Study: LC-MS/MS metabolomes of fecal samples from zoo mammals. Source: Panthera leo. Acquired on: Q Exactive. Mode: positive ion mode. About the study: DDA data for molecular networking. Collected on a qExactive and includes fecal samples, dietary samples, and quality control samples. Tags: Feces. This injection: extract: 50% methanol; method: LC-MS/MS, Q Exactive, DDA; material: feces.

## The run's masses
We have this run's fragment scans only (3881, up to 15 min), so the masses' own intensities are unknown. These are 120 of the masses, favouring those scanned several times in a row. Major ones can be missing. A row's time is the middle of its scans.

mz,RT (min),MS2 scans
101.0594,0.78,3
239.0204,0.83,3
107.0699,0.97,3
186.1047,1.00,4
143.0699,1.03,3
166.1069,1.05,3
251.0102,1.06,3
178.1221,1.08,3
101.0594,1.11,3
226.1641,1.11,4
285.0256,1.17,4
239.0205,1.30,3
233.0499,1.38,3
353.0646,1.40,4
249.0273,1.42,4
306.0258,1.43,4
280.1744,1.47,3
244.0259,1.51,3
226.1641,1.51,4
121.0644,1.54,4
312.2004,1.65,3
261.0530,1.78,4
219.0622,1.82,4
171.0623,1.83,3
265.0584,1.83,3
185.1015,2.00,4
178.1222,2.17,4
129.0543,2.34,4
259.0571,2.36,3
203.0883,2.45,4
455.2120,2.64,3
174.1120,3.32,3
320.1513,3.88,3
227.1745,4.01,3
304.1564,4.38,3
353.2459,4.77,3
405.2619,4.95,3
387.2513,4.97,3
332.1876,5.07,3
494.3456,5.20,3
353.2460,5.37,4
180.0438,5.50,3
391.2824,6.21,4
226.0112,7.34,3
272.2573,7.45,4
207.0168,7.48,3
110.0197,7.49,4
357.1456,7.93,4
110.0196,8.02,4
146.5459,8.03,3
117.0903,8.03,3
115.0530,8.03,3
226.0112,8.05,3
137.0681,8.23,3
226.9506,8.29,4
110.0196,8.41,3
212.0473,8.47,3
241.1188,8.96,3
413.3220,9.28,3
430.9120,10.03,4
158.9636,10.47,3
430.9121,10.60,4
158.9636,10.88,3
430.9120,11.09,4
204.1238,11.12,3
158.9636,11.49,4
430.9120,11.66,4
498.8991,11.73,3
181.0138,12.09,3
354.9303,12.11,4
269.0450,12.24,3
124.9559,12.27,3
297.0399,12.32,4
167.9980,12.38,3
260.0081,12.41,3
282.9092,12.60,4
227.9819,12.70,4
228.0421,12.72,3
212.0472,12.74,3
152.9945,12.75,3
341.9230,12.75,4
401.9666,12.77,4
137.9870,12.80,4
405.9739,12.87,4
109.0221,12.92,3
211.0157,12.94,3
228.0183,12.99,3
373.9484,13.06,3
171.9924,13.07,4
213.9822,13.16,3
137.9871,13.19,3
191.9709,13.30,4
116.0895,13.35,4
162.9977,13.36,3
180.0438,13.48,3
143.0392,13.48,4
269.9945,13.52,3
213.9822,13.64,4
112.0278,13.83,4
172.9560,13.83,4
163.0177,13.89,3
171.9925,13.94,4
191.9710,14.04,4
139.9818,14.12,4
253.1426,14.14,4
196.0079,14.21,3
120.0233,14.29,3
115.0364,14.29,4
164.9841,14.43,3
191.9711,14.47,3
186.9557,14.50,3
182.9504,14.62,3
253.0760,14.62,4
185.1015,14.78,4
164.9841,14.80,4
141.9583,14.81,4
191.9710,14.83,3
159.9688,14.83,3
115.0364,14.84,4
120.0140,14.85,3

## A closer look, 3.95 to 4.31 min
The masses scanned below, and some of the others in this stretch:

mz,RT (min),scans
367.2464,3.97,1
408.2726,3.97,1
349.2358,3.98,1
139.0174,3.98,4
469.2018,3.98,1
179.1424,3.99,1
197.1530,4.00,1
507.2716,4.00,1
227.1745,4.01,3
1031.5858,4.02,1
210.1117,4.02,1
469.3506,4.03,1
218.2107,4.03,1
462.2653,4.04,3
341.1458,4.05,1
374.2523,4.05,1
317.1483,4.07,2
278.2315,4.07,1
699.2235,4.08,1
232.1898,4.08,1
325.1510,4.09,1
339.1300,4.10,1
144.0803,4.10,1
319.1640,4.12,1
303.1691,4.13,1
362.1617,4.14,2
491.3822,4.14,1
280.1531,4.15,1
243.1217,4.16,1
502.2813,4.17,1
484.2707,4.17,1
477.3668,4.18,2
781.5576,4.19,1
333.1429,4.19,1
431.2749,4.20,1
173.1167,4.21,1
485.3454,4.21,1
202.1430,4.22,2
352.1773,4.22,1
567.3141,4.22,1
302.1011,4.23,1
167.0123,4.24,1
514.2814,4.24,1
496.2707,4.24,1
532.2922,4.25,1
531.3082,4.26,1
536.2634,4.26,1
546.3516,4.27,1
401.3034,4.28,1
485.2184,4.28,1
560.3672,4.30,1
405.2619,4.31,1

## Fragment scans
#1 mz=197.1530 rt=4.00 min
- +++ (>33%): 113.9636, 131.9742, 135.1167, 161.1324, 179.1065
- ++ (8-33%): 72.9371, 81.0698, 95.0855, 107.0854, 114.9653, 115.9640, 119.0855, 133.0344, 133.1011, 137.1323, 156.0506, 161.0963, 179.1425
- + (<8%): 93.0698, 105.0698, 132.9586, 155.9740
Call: Composition C12H21O2+; not identified further.

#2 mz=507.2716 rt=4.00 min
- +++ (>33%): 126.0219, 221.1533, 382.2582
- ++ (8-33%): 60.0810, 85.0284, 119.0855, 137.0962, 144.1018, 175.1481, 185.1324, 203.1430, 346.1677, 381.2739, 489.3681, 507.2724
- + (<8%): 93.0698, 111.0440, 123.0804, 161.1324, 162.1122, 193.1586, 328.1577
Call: Tentative composition C23H43N2O8S+.
Peak assignments:
60.0810 C3H10N+
85.0284 C4H5O2+
93.0698 C7H9+
111.0440 C6H7O2+
119.0855 C9H11+
123.0804 C8H11O+
126.0219 C2H8NO3S+
137.0962 C9H13O+
144.1018 C7H14NO2+
161.1324 C12H17+
162.1122 C7H16NO3+
175.1481 C13H19+
185.1324 C14H17+
193.1586 C13H21O+
203.1430 C14H19O+
221.1533 C14H21O2+
328.1577 C16H26NO4S+ loss of C7H17NO4
346.1677 C16H28NO5S+ loss of C7H15NO3
381.2739 C21H37N2O4+ loss of C2H6O4S
382.2582 C21H36NO5+ loss of C2H7NO3S
507.2724 C23H43N2O8S+ (precursor)

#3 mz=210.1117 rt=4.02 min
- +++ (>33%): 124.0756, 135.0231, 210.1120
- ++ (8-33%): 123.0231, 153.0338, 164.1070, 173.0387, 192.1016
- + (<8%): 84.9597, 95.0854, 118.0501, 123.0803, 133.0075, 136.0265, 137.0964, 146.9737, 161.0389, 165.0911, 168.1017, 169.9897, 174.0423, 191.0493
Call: Composition C11H16NO3+; not identified further. This scan alone may not settle the call.
Peak assignments:
123.0803 C8H11O+ loss of C3H5NO2
124.0756 C7H10NO+ loss of C4H6O2
164.1070 C10H14NO+ loss of CH2O2
165.0911 C10H13O2+ loss of CH3NO
168.1017 C9H14NO2+ loss of C2H2O
192.1016 C11H14NO2+ loss of H2O
210.1120 C11H16NO3+ (precursor)

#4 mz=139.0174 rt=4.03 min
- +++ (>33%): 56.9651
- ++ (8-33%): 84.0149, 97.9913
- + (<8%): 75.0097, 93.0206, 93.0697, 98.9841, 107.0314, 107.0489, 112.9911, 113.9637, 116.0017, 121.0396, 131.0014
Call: Likely calcium adduct ion: CaC4H7N2O+.

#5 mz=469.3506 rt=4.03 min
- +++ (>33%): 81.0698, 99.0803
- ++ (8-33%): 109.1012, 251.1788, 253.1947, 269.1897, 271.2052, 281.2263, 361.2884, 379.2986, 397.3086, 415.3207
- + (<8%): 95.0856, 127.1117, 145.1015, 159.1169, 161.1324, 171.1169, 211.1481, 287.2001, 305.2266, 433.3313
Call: Tentative composition C27H49O6+.
Peak assignments:
81.0698 C6H9+
99.0803 C6H11O+
109.1012 C8H13+
127.1117 C8H15O+
159.1169 C12H15+
251.1788 C19H23+
253.1947 C19H25+
379.2986 C27H39O+
397.3086 C27H41O2+
415.3207 C27H43O3+ loss of 3 H2O
433.3313 C27H45O4+ loss of 2 H2O
Candidates for C27H48O6 [M+H]+, with the chance of each:
CC(C)(O)CCC(O)C(C)(O)C1CCC2(O)C3CCC4CC(O)C(O)CC4(C)C3CCC12C, p=0.06
CC(C(O)CCC(C)(C)O)C1CCC2(O)C3CC(O)C4CC(O)C(O)CC4(C)C3CCC12C (in silico), p=0.06
other, p=0.88

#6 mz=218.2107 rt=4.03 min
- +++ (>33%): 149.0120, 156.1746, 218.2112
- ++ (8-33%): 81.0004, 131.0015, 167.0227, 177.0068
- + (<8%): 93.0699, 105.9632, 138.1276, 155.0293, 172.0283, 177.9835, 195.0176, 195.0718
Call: Ion C12H28NO2+, likely [M+H]+ of C12H27NO2; structure open. Likely class: Organonitrogen compounds.
Peak assignments:
138.1276 C9H16N+
156.1746 C10H22N+ loss of C2H6O2
218.2112 C12H28NO2+ (precursor)
Candidates for C12H27NO2 [M+H]+, with the chance of each:
2-[2-(octylamino)ethoxy]ethanol, CCCCCCCCNCCOCCO, p=0.29
other, p=0.71

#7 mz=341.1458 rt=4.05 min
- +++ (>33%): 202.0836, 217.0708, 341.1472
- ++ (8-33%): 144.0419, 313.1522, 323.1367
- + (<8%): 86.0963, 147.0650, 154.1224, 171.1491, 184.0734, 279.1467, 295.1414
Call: Ion C17H22N2NaO4+, likely [M+Na]+ of C17H22N2O4; structure open. This ion alone may not settle the call.
Peak assignments:
144.0419 C7H7NNaO+ loss of C10H15NO3
147.0650 C6H11O4+ loss of C11H11N2Na
154.1224 C9H16NO+ loss of C8H6NNaO3
202.0836 C10H13NNaO2+ loss of C7H9NO2
217.0708 C10H12NNaO3+•
279.1467 C16H20N2NaO+ loss of CH2O3
295.1414 C16H20N2NaO2+ loss of CH2O2
313.1522 C16H22N2NaO3+ loss of CO
323.1367 C17H20N2NaO3+ loss of H2O
341.1472 C17H22N2NaO4+ (precursor)

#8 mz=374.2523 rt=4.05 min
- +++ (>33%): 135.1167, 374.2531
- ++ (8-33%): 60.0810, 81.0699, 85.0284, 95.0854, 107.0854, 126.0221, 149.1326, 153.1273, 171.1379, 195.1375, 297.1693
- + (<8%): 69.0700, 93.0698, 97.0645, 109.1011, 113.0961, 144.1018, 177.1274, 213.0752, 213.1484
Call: acylcarnitine; CAR 12:1;O2; C19H35NO6; [M+H]+.
Peak assignments:
60.0810 C3H10N+
69.0700 C5H9+
81.0699 C6H9+
85.0284 C4H5O2+
93.0698 C7H9+
95.0854 C7H11+
97.0645 C6H9O+
107.0854 C8H11+
109.1011 C8H13+
113.0961 C7H13O+
135.1167 C10H15+
144.1018 C7H14NO2+
149.1326 C11H17+
153.1273 C10H17O+
171.1379 C10H19O2+
177.1274 C12H17O+
195.1375 C12H19O2+ loss of C7H17NO4
213.1484 C12H21O3+ loss of C7H15NO3
297.1693 C16H25O5+
374.2531 C19H36NO6+ (precursor)

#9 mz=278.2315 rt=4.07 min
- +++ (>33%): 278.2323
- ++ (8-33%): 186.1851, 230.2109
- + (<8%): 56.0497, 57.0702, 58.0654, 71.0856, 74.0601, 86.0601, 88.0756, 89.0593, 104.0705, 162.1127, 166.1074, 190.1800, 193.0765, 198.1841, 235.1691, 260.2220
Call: Composition C14H32NO4+; not identified further.
Peak assignments:
57.0702 C4H9+
58.0654 C3H8N+
74.0601 C3H8NO+
86.0601 C4H8NO+
88.0756 C4H10NO+ loss of C10H22O3
104.0705 C4H10NO2+ loss of C10H22O2
162.1127 C7H16NO3+ loss of C7H16O
166.1074 C6H16NO4+ loss of C8H16
186.1851 C11H24NO+ loss of C3H8O3
230.2109 C13H28NO2+ loss of CH4O2
278.2323 C14H32NO4+ (precursor)

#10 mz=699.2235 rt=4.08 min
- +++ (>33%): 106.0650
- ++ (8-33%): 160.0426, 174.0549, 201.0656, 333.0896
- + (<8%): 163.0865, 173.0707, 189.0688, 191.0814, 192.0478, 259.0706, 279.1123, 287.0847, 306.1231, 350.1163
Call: Composition C32H39N6O8S2+; not identified further. Likely class: Peptidomimetics.
Peak assignments:
106.0650 C7H8N+
160.0426 C6H10NO2S+
163.0865 C9H11N2O+
174.0549 C10H8NO2+
191.0814 C10H11N2O2+
192.0478 C10H10NOS+

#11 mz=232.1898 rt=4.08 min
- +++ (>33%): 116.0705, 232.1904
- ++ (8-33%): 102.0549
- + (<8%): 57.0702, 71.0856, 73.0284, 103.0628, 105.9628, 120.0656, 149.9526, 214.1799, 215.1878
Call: Composition C12H26NO3+; not identified further.
Peak assignments:
71.0856 C5H11+ loss of C7H15NO3
73.0284 C3H5O2+ loss of C9H21NO
102.0549 C4H8NO2+ loss of C8H18O
116.0705 C5H10NO2+ loss of C7H16O
214.1799 C12H24NO2+ loss of H2O
232.1904 C12H26NO3+ (precursor)

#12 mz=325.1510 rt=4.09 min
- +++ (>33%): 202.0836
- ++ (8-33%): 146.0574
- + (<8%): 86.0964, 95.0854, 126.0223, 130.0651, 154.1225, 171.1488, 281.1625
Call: Ion C17H22N2NaO3+, likely [M+Na]+ of C17H22N2O3; structure open.
Peak assignments:
146.0574 C7H9NNaO+ loss of C10H13NO2
154.1225 C9H16NO+ loss of C8H6NNaO2
171.1488 C9H19N2O+ loss of C8H3NaO2
202.0836 C10H13NNaO2+ loss of C7H9NO
281.1625 C16H22N2NaO+ loss of CO2

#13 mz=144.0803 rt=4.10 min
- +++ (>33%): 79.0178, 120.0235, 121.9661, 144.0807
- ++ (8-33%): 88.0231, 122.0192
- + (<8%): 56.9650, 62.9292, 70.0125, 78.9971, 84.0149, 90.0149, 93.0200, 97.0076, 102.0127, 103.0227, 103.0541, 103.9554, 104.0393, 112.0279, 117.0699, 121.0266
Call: Tentative composition C10H10N+. May be an in-source fragment. Some main peaks are unassigned, so the spectrum may be mixed.

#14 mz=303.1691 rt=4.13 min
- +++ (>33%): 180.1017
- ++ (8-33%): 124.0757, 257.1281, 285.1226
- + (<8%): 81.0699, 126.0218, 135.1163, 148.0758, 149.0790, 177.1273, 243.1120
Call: Appears at about the same time as scan 12, and the two masses fit one molecule, C17H22N2O3, as [M+Na]+ there and [M+H]+ here. So this ion is probably C17H23N2O3+.
Peak assignments:
124.0757 C7H10NO+ loss of C10H13NO2
180.1017 C10H14NO2+ loss of C7H9NO
257.1281 C15H17N2O2+ loss of C2H6O

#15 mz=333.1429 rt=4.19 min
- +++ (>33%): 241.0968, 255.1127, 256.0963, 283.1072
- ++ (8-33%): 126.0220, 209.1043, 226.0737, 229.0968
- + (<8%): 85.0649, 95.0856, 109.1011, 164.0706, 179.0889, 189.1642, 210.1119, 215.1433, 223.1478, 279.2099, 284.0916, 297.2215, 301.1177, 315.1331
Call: Ion C17H21N2O5+, likely [M+H]+ of C17H20N2O5; structure open. This scan alone may not settle the call.
Peak assignments:
85.0649 C5H9O+
95.0856 C7H11+
109.1011 C8H13+
164.0706 C9H10NO2+ loss of C8H11NO3
189.1642 C14H21+ loss of C3N2O5
209.1043 C11H15NO3+•
210.1119 C11H16NO3+ loss of C6H5NO2
215.1433 C15H19O+ loss of C2H2N2O4
229.0968 C13H13N2O2+ loss of C4H8O3
241.0968 C14H13N2O2+ loss of C3H8O3
255.1127 C15H15N2O2+ loss of C2H6O3
256.0963 C15H14NO3+ loss of C2H7NO2
283.1072 C16H15N2O3+
284.0916 C16H14NO4+
301.1177 C16H17N2O4+ loss of CH4O
315.1331 C17H19N2O4+ loss of H2O

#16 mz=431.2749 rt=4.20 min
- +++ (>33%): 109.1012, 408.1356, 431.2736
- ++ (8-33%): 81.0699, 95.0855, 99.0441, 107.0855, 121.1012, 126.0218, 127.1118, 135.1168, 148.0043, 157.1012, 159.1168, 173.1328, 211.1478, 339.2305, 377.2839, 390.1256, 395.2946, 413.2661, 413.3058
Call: Losses from the precursor: H2O to 413.2661. By mass alone: 173.1328 C13H17+, 159.1168 C12H15+, 157.1012 C12H13+, 135.1168 C10H15+, 127.1118 C8H15O+, 121.1012 C9H13+, 109.1012 C8H13+, 107.0855 C8H11+, 99.0441 C5H7O2+, 95.0855 C7H11+, 81.0699 C6H9+.

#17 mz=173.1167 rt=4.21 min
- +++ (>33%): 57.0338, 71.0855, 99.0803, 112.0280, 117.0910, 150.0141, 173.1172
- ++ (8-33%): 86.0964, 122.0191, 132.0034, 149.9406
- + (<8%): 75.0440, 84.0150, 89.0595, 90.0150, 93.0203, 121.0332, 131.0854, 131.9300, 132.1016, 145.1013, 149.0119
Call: Composition C9H17O3+; not identified further. This scan alone may not settle the call.
Peak assignments:
57.0338 C3H5O+ loss of C6H12O2
71.0855 C5H11+ loss of C4H6O3
75.0440 C3H7O2+ loss of C6H10O
89.0595 C4H9O2+ loss of C5H8O
99.0803 C6H11O+ loss of C3H6O2
117.0910 C6H13O2+ loss of C3H4O
173.1172 C9H17O3+ (precursor)
Candidates, with the chance of each:
[(2R)-2,3-dihydroxypropyl] hexanoate, CCCCCC(=O)OCC(O)CO as [M+H-H2O]+, p=0.25
oxiran-2-ylmethyl hexanoate, CCCCCC(=O)OCC1CO1 as [M+H]+, p=0.07
other, p=0.68

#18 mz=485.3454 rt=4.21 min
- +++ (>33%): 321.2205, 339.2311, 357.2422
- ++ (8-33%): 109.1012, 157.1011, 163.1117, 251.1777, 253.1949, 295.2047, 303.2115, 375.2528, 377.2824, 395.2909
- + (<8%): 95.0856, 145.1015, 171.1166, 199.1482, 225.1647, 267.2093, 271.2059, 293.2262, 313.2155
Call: By mass alone: 171.1166 C13H15+, 163.1117 C11H15O+, 157.1011 C12H13+, 145.1015 C11H13+, 109.1012 C8H13+, 95.0856 C7H11+.

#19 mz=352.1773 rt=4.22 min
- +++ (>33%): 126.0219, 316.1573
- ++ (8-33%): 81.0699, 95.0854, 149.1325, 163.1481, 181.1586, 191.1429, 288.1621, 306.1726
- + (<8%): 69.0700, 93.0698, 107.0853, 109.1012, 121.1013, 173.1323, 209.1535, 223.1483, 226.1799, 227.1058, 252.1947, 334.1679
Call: Ion C15H30NO6S+, likely [M+H]+ of C15H29NO6S; structure open.
Peak assignments:
69.0700 C5H9+
81.0699 C6H9+
93.0698 C7H9+
95.0854 C7H11+
107.0853 C8H11+
109.1012 C8H13+
121.1013 C9H13+
126.0219 C2H8NO3S+
149.1325 C11H17+
163.1481 C12H19+
173.1323 C13H17+
181.1586 C12H21O+ loss of C3H9NO5S
191.1429 C13H19O+
209.1535 C13H21O2+
226.1799 C13H24NO2+ loss of C2H6O4S
288.1621 C14H26NO3S+ loss of CH2O2 + H2O
306.1726 C14H28NO4S+ loss of CH2O2
316.1573 C15H26NO4S+ loss of 2 H2O
334.1679 C15H28NO5S+ loss of H2O
Candidates for C15H29NO6S [M+H]+, with the chance of each:
O=C(O)CCCCCCCCCCCC(=O)NCCS(=O)(=O)O (in silico), p=0.13
other, p=0.87

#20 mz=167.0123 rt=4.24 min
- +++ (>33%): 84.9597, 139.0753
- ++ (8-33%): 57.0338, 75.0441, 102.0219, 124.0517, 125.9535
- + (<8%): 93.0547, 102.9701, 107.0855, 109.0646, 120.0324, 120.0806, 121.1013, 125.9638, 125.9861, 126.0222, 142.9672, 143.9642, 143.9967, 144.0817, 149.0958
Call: Likely inorganic or metal-containing ion. This scan alone may not settle the call.

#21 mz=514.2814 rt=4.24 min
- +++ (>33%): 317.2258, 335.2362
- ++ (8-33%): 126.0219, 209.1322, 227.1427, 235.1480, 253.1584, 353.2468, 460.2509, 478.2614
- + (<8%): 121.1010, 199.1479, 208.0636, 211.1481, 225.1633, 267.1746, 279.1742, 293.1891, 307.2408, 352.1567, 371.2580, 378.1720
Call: [M+H]+ of C26H43NO7S; best candidate, uncertain: 7-oxo-taurodeoxycholate, CC(CCC(=O)NCCS(=O)(=O)O)C1CCC2C3C(=O)CC4CC(O)CCC4(C)C3CC(O)C12C. Likely class: Steroids and steroid derivatives.
Peak assignments:
126.0219 C2H8NO3S+
199.1479 C15H19+
208.0636 C7H14NO4S+
209.1322 C16H17+
225.1633 C17H21+
227.1427 C16H19O+
235.1480 C18H19+
253.1584 C18H21O+
307.2408 C23H31+
317.2258 C24H29+
335.2362 C24H31O+
352.1567 C18H26NO4S+ loss of C8H18O3
353.2468 C24H33O2+
371.2580 C24H35O3+
460.2509 C26H38NO4S+ loss of 3 H2O
478.2614 C26H40NO5S+ loss of 2 H2O
Candidates for C26H43NO7S [M+H]+, with the chance of each:
7-oxo-taurodeoxycholate, CC(CCC(=O)NCCS(=O)(=O)O)C1CCC2C3C(=O)CC4CC(O)CCC4(C)C3CC(O)C12C, p=0.53
other, p=0.47

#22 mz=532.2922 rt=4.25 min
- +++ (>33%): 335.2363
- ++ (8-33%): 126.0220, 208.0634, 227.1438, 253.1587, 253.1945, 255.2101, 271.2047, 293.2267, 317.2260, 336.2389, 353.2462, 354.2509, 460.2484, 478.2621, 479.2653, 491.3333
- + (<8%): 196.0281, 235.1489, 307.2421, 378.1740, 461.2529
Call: Tentative composition C26H46NO8S+.
Peak assignments:
126.0220 C2H8NO3S+
196.0281 C5H10NO5S+
208.0634 C7H14NO4S+
227.1438 C16H19O+
235.1489 C18H19+
253.1587 C18H21O+
253.1945 C19H25+
255.2101 C19H27+
271.2047 C19H27O+
307.2421 C23H31+
317.2260 C24H29+
335.2363 C24H31O+
353.2462 C24H33O2+
460.2484 C23H40O7S+•
478.2621 C26H40NO5S+ loss of 3 H2O

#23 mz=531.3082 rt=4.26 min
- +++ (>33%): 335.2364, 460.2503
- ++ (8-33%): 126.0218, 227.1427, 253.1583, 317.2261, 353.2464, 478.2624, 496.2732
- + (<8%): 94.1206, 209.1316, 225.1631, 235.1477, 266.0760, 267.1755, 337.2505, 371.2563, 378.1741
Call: Elutes with scan 21, and the two masses fit one molecule, C26H43NO7S, as [M+H]+ there and [M+NH4]+ here. So this ion is probably C26H47N2O7S+.
Peak assignments:
126.0218 C2H8NO3S+
225.1631 C17H21+
227.1427 C16H19O+
460.2503 C26H38NO4S+
478.2624 C26H40NO5S+ loss of 2 H2O + NH3
496.2732 C26H42NO6S+ loss of H2O + NH3
Candidates for C26H43NO7S [M+NH4]+, with the chance of each:
7-oxo-taurodeoxycholate, CC(CCC(=O)NCCS(=O)(=O)O)C1CCC2C3C(=O)CC4CC(O)CCC4(C)C3CC(O)C12C, p=0.44
other, p=0.56

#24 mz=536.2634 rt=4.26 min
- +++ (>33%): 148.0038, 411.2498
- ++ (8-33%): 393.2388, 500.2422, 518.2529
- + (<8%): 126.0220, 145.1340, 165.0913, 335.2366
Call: Appears at about the same time as scan 21, and the two masses fit one molecule, C26H43NO7S, as [M+H]+ there and [M+Na]+ here. From this scan alone: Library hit: CC(CCC(=O)NCCS(=O)(=O)O)C1CCC2C3C(O)CC4CC(=O)CCC4(C)C3CC(O)C12C; C26H43NO7S; [M+Na]+. A positional isomer or stereoisomer could give the same spectrum.
Peak assignments:
411.2498 C24H36NaO4+ loss of C2H7NO3S

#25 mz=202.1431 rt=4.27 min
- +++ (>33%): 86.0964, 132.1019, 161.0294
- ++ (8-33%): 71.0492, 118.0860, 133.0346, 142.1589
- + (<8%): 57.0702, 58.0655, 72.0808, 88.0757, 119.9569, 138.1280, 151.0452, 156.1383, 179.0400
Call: Ion C10H20NO3+, likely [M+H]+ of C10H19NO3; structure open.

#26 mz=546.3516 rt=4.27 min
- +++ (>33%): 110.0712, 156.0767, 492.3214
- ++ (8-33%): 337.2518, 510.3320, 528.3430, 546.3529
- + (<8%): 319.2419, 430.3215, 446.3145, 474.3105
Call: Ion C30H48N3O6+, likely [M+H]+ of C30H47N3O6; structure open. Likely class: Steroids and steroid derivatives.
Peak assignments:
110.0712 C5H8N3+
156.0767 C6H10N3O2+
319.2419 C24H31+
337.2518 C24H33O+
492.3214 C30H42N3O3+ loss of 3 H2O
510.3320 C30H44N3O4+ loss of 2 H2O
528.3430 C30H46N3O5+ loss of H2O
546.3529 C30H48N3O6+ (precursor)
Candidates for C30H47N3O6 [M+H]+, with the chance of each:
His-CA, CC(CCC(=O)NC(Cc1cnc[nH]1)C(=O)O)C1CCC2C3C(O)CC4CC(O)CCC4(C)C3CC(O)C12C, p=0.14
His-bMCA, CC(CCC(=O)NC(Cc1cnc[nH]1)C(=O)O)C1CCC2C3C(O)C(O)C4CC(O)CCC4(C)C3CCC12C (in silico), p=0.08
other, p=0.78

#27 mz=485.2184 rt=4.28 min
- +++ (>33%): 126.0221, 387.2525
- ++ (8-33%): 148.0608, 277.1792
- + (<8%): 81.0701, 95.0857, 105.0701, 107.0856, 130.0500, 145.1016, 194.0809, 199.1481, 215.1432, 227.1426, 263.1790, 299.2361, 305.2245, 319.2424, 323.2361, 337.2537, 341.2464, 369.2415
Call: Tentative composition C24H37O8S+.
Peak assignments:
81.0701 C6H9+
145.1016 C11H13+
263.1790 C20H23+
277.1792 C17H25O3+
299.2361 C21H31O+ loss of C3H6O7S
323.2361 C23H31O+
341.2464 C23H33O2+ loss of CH4O6S
387.2525 C24H35O4+ loss of H2O4S

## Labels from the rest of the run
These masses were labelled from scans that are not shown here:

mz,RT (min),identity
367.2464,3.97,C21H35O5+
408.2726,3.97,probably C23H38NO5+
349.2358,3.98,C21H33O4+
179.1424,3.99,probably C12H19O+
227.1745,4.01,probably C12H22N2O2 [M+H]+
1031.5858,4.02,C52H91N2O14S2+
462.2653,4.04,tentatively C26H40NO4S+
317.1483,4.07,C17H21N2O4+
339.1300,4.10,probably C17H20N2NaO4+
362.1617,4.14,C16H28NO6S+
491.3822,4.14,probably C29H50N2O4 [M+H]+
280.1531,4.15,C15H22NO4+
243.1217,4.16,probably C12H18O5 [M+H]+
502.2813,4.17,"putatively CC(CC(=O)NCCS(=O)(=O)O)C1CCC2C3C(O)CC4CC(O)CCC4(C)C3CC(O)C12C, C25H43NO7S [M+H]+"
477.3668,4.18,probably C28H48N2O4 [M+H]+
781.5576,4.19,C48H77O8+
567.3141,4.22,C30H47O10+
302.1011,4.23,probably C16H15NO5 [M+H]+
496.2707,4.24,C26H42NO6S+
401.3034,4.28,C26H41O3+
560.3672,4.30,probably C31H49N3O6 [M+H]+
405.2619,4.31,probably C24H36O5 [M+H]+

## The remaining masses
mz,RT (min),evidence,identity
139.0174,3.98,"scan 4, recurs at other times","probably a calcium adduct ion (perhaps background, or a peak's tail)"
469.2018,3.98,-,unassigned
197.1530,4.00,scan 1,probably C12H21O2+
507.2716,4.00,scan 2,tentatively C23H43N2O8S+
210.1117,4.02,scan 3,probably C11H16NO3+
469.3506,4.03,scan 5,tentatively C27H49O6+
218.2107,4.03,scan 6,probably C12H27NO2 [M+H]+
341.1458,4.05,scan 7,probably C17H22N2O4 [M+Na]+
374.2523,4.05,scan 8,"CAR 12:1;O2, C19H35NO6 [M+H]+"
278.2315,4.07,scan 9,C14H32NO4+
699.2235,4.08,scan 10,C32H39N6O8S2+
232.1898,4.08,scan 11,C12H26NO3+
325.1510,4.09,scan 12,probably C17H22N2O3 [M+Na]+
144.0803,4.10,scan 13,tentatively C10H10N+ (the spectrum may be mixed)
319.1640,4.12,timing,probably [M+H]+ of the molecule that gives 341.1458 (C17H22N2O4)
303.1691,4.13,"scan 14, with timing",probably [M+H]+ of the molecule that gives 325.1510 (C17H22N2O3)
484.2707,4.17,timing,probably [M+H-H2O]+ of the molecule that gives 502.2813 (C25H43NO7S)
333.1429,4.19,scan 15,probably C17H20N2O5 [M+H]+
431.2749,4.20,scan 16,unassigned
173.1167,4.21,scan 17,probably C9H17O3+
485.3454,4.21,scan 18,unassigned
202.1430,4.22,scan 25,probably C10H19NO3 [M+H]+
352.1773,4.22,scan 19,probably C15H29NO6S [M+H]+
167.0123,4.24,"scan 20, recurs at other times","probably an inorganic or metal-containing ion (perhaps background, or a peak's tail)"
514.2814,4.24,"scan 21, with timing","tentatively 7-oxo-taurodeoxycholate, C26H43NO7S [M+H]+, though it may just be [M+H]+ of the molecule that gives 536.2634 (C26H43NO7S)"
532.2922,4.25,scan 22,tentatively C26H46NO8S+
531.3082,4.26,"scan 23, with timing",probably [M+NH4]+ of the molecule that gives 536.2634 (C26H43NO7S)
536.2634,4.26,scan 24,"putatively CC(CCC(=O)NCCS(=O)(=O)O)C1CCC2C3C(O)CC4CC(=O)CCC4(C)C3CC(O)C12C, C26H43NO7S [M+Na]+"
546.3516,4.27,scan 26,probably C30H47N3O6 [M+H]+
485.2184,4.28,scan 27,tentatively C24H37O8S+

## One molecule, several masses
- At 4.05 min, 2 masses probably come from one molecule, C17H22N2O4: 341.1458 [M+Na]+ and 319.1640 [M+H]+.
- At 4.09 min, 2 masses probably come from one molecule, C17H22N2O3: 325.1510 [M+Na]+ and 303.1691 [M+H]+.
- At 4.17 min, 2 masses probably come from one molecule, putatively CC(CC(=O)NCCS(=O)(=O)O)C1CCC2C3C(O)CC4CC(O)CCC4(C)C3CC(O)C12C (C25H43NO7S): 502.2813 [M+H]+ and 484.2707 [M+H-H2O]+.
- At 4.26 min, 2 masses probably come from one molecule, putatively CC(CCC(=O)NCCS(=O)(=O)O)C1CCC2C3C(O)CC4CC(=O)CCC4(C)C3CC(O)C12C (C26H43NO7S): 536.2634 [M+Na]+ and 531.3082 [M+NH4]+.